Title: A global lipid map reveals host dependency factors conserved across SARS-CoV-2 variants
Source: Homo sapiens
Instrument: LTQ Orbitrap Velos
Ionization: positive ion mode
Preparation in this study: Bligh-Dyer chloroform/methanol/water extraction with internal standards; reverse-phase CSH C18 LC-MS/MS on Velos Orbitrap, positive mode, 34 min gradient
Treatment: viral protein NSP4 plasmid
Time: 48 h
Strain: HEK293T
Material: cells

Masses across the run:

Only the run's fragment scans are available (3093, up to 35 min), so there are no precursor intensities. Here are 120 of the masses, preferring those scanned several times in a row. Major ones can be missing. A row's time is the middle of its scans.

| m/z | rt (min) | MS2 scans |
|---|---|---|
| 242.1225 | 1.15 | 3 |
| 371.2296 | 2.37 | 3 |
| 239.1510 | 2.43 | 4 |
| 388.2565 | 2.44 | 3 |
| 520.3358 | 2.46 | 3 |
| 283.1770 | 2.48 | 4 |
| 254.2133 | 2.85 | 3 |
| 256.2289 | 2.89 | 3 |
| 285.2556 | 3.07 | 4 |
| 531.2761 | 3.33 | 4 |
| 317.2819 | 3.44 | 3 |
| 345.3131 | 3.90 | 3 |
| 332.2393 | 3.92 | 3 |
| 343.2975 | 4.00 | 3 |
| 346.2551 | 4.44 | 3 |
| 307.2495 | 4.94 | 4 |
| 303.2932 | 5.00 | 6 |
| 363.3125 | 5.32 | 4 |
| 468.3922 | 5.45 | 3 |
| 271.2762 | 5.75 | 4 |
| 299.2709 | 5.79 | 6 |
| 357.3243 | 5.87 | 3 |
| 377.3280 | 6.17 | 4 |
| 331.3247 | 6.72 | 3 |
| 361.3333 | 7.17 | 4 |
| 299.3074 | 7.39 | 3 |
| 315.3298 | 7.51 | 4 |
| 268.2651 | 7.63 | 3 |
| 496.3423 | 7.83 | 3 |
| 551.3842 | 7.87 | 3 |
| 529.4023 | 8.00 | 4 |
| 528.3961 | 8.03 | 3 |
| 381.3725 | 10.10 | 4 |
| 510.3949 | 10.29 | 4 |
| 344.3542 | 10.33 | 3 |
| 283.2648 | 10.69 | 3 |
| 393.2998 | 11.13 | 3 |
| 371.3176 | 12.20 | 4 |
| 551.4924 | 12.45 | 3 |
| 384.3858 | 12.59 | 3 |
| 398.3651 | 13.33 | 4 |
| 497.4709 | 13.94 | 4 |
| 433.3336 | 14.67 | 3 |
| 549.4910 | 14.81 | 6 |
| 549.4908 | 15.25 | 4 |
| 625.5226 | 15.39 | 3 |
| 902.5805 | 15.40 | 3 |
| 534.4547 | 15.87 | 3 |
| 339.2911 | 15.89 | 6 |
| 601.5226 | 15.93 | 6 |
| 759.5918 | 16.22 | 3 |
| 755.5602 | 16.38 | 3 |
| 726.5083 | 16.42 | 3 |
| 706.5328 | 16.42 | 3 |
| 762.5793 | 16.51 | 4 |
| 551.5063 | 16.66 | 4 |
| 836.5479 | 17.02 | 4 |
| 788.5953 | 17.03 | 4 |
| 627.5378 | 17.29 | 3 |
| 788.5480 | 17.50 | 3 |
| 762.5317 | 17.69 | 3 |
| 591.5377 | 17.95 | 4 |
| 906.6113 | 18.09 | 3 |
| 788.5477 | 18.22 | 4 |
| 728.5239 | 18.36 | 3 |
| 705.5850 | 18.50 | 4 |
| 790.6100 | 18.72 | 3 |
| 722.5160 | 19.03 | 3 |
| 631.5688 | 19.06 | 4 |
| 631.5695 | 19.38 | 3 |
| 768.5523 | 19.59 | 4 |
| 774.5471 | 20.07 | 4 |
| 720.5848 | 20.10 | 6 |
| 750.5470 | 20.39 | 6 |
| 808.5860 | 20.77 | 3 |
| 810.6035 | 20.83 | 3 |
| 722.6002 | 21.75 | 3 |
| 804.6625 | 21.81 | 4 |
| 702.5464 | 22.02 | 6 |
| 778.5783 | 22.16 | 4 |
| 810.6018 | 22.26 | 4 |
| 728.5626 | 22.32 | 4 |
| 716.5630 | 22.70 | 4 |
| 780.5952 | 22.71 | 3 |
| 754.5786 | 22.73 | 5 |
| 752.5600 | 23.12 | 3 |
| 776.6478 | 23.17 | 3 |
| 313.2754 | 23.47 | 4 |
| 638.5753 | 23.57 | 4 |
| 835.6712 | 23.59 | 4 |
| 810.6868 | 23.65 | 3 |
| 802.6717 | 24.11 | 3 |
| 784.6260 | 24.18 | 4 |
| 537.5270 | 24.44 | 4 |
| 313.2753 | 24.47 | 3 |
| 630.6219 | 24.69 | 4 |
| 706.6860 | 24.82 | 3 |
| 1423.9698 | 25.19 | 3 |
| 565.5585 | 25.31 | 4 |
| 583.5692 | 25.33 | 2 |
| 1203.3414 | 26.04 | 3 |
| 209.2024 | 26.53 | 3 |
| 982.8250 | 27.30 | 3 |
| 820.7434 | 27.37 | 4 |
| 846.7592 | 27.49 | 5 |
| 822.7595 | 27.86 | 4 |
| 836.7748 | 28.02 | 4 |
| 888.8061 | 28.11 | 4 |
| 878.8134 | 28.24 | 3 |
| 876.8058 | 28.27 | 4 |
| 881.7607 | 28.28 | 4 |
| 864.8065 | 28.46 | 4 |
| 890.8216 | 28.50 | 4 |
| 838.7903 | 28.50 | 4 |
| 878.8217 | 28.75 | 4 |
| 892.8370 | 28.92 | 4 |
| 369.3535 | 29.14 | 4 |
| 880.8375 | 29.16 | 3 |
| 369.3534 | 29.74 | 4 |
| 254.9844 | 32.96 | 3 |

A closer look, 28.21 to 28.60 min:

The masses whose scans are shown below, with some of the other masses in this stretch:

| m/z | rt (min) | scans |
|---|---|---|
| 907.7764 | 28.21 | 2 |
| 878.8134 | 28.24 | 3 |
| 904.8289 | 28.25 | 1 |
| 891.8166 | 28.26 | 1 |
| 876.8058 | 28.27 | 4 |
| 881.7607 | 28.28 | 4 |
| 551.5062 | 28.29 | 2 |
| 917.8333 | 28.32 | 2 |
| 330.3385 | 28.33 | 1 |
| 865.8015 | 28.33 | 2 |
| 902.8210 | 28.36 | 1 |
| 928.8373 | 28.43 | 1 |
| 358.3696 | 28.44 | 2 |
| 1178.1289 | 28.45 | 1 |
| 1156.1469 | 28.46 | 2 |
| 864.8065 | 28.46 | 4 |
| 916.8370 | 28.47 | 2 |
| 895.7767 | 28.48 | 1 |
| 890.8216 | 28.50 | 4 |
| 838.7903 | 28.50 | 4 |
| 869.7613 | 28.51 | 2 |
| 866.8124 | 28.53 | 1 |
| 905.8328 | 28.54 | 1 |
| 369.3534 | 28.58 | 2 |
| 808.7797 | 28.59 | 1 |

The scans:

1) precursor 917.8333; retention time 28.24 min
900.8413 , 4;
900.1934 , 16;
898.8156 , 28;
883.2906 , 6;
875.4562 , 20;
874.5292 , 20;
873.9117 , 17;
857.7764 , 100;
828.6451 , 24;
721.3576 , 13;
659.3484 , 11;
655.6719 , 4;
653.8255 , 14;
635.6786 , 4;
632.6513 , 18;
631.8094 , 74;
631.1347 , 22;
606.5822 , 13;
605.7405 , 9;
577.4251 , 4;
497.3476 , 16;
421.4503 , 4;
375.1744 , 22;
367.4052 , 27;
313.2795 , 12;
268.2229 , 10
Ion formula probably C57H109N2O6+. This ion alone may not settle the call.

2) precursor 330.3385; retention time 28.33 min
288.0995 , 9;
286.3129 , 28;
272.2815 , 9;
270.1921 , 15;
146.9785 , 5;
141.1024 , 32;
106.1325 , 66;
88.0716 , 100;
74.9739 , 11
Composition C20H44NO2+; not identified further. Some main peaks are unassigned, so the spectrum may be mixed.

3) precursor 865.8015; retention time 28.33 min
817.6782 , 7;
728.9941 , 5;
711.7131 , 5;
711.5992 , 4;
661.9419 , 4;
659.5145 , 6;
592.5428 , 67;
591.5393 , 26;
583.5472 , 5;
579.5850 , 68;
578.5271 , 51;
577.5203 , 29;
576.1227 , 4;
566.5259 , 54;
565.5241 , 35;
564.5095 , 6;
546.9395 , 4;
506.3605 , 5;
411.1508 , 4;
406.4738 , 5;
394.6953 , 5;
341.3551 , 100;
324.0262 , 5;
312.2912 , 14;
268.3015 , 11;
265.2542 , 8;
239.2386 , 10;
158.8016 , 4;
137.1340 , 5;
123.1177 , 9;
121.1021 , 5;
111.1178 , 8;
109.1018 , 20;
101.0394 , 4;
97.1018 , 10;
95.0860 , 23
Ion formula probably C53H105N2O6+. A better scan would help confirm this.
Assigned peaks: 591.5393: C38H71O4+; 579.5850: C37H75N2O2+; 577.5203: C32H69N2O6+; 565.5241: C36H69O4+; 341.3551: C21H45N2O+; 312.2912: C19H38NO2+; 268.3015: C18H38N+; 265.2542: C18H33O+; 239.2386: C16H31O+; 137.1340: C10H17+; 123.1177: C9H15+; 121.1021: C9H13+; 111.1178: C8H15+; 109.1018: C8H13+; 101.0394: C8H5+; 97.1018: C7H13+; 95.0860: C7H11+

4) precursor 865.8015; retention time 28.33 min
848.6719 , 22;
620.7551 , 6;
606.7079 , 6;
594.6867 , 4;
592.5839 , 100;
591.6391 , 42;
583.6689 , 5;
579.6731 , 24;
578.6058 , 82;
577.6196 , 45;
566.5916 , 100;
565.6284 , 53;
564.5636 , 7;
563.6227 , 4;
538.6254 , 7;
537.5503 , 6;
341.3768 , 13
Ion formula probably C53H105N2O6+. A better scan would help confirm this.
Assigned peaks: 566.5916: C37H76NO2+

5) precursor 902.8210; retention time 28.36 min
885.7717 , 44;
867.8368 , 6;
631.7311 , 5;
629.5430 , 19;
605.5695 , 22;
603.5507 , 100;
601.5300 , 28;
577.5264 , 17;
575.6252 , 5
Composition C57H108NO6+; not identified further.

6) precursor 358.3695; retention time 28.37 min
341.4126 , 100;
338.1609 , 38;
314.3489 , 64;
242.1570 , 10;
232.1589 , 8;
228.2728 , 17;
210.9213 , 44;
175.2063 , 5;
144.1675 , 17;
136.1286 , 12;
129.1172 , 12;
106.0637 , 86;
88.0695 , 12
Ion formula probably C22H48NO2+. A better scan would help confirm this. Some main peaks are unassigned, so the spectrum may be mixed.

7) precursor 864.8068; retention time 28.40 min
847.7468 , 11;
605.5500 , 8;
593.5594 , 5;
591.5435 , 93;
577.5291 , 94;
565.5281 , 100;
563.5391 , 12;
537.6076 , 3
Ion formula probably C54H106NO6+. A better scan would help confirm this.

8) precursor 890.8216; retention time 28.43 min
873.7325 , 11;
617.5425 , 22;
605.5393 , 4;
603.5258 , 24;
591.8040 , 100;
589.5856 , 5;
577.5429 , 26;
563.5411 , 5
Ion formula probably C56H108NO6+. A better scan would help confirm this. Some main peaks are unassigned, so the spectrum may be mixed.

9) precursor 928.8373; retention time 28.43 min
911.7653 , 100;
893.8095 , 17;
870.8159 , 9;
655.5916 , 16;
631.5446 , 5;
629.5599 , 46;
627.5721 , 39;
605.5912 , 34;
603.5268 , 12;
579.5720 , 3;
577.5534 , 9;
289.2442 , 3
Composition C59H110NO6+; not identified further.

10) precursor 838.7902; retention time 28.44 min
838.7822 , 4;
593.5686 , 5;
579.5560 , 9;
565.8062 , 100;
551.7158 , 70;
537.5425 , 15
Ion formula probably C52H104NO6+. Some main peaks are unassigned, so the spectrum may be mixed.

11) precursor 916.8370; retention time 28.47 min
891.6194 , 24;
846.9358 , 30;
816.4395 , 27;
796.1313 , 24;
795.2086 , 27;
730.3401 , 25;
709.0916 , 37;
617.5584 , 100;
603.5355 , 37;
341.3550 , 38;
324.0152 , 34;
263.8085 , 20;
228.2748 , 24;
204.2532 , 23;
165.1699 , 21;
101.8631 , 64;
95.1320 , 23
Composition C58H110NO6+; not identified further.

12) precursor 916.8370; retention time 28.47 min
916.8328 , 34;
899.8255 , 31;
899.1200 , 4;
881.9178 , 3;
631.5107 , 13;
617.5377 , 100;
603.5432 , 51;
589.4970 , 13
Ion formula probably C58H110NO6+.

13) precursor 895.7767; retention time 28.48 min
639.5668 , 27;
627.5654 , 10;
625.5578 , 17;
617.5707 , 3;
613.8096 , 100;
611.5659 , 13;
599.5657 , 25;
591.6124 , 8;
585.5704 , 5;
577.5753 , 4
Composition C56H104NaO6+; not identified further. A better scan would help confirm this.

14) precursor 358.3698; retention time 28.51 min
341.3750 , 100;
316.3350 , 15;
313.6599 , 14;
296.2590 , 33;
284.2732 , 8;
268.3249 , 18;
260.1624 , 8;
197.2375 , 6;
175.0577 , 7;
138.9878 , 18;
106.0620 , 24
Ion formula probably C22H48NO2+.

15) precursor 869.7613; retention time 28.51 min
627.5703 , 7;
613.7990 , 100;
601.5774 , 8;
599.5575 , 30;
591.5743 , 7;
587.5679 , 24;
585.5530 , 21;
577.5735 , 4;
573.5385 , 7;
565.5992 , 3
Composition C54H102NaO6+; not identified further. A better scan would help confirm this.

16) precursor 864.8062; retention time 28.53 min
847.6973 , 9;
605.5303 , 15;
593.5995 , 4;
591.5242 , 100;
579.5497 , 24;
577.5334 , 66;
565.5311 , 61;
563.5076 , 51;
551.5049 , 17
Composition C54H106NO6+; not identified further. Likely class: Glycerolipids. A better scan would help confirm this.
Assigned peaks: 591.5242: C37H69NO4+•; 563.5076: C36H67O4+; 551.5049: C35H67O4+

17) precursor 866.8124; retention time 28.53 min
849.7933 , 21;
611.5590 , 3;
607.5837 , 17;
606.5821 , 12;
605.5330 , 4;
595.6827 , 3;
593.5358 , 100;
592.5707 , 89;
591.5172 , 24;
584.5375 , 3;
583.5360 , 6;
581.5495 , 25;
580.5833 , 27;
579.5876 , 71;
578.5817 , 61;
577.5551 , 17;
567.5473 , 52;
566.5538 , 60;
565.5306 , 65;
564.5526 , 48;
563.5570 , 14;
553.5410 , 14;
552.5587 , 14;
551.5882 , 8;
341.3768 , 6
Composition C54H106NO6+; not identified further. What was isolated is the M+2 isotope of that ion.

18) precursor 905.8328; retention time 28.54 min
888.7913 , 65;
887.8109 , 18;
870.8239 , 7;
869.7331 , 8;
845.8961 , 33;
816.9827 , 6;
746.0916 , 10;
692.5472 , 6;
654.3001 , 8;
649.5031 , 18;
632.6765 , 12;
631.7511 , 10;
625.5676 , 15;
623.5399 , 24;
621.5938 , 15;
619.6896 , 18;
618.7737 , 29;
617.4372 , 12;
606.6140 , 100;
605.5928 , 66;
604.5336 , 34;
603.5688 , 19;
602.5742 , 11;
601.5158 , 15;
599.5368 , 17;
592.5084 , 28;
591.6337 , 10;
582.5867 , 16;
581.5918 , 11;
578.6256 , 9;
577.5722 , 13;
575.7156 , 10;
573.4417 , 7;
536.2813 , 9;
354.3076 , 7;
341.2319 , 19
Ion formula probably C56H109N2O6+. This ion alone may not settle the call.

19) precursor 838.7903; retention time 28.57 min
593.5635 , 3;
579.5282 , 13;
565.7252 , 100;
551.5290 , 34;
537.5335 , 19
Ion formula probably C52H104NO6+.

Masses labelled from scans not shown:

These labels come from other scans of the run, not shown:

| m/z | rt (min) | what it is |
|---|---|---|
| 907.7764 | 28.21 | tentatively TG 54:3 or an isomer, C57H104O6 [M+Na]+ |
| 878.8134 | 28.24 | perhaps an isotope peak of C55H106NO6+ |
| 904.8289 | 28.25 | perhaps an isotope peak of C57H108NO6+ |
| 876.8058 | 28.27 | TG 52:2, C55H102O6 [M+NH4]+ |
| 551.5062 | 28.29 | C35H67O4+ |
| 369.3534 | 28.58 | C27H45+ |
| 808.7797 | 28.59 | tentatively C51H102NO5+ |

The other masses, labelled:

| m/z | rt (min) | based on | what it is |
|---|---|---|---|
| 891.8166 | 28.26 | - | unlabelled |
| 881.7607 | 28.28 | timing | probably [M+Na]+ of the molecule that gives 876.8058 (TG 52:2) |
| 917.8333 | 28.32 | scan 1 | tentatively C57H109N2O6+ |
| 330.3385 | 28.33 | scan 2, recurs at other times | probably C20H44NO2+ (the spectrum may be mixed) (perhaps background, or a peak's tail) |
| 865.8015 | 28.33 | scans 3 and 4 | tentatively C53H105N2O6+ |
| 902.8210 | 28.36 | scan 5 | probably C57H108NO6+ |
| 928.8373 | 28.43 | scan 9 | probably C59H110NO6+ |
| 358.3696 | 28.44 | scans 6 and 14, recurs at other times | tentatively C22H48NO2+ (the spectrum may be mixed) (perhaps background, or a peak's tail) |
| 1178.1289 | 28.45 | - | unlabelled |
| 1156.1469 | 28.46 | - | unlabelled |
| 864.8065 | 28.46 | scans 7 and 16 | tentatively C54H106NO6+ |
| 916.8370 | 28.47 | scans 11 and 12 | probably C58H110NO6+ |
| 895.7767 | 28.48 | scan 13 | probably C56H104NaO6+ |
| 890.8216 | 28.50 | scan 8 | tentatively C56H108NO6+ (the spectrum may be mixed) |
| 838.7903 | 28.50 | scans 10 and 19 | tentatively C52H104NO6+ (the spectrum may be mixed) |
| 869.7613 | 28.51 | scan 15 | probably C54H102NaO6+ |
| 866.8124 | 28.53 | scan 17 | perhaps an isotope peak of C54H106NO6+ |
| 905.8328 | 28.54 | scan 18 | tentatively C56H109N2O6+ |

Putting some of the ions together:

- At 28.27 min, 2 masses probably come from one molecule, TG 52:2 (C55H102O6): 876.8058 [M+NH4]+ and 881.7607 [M+Na]+.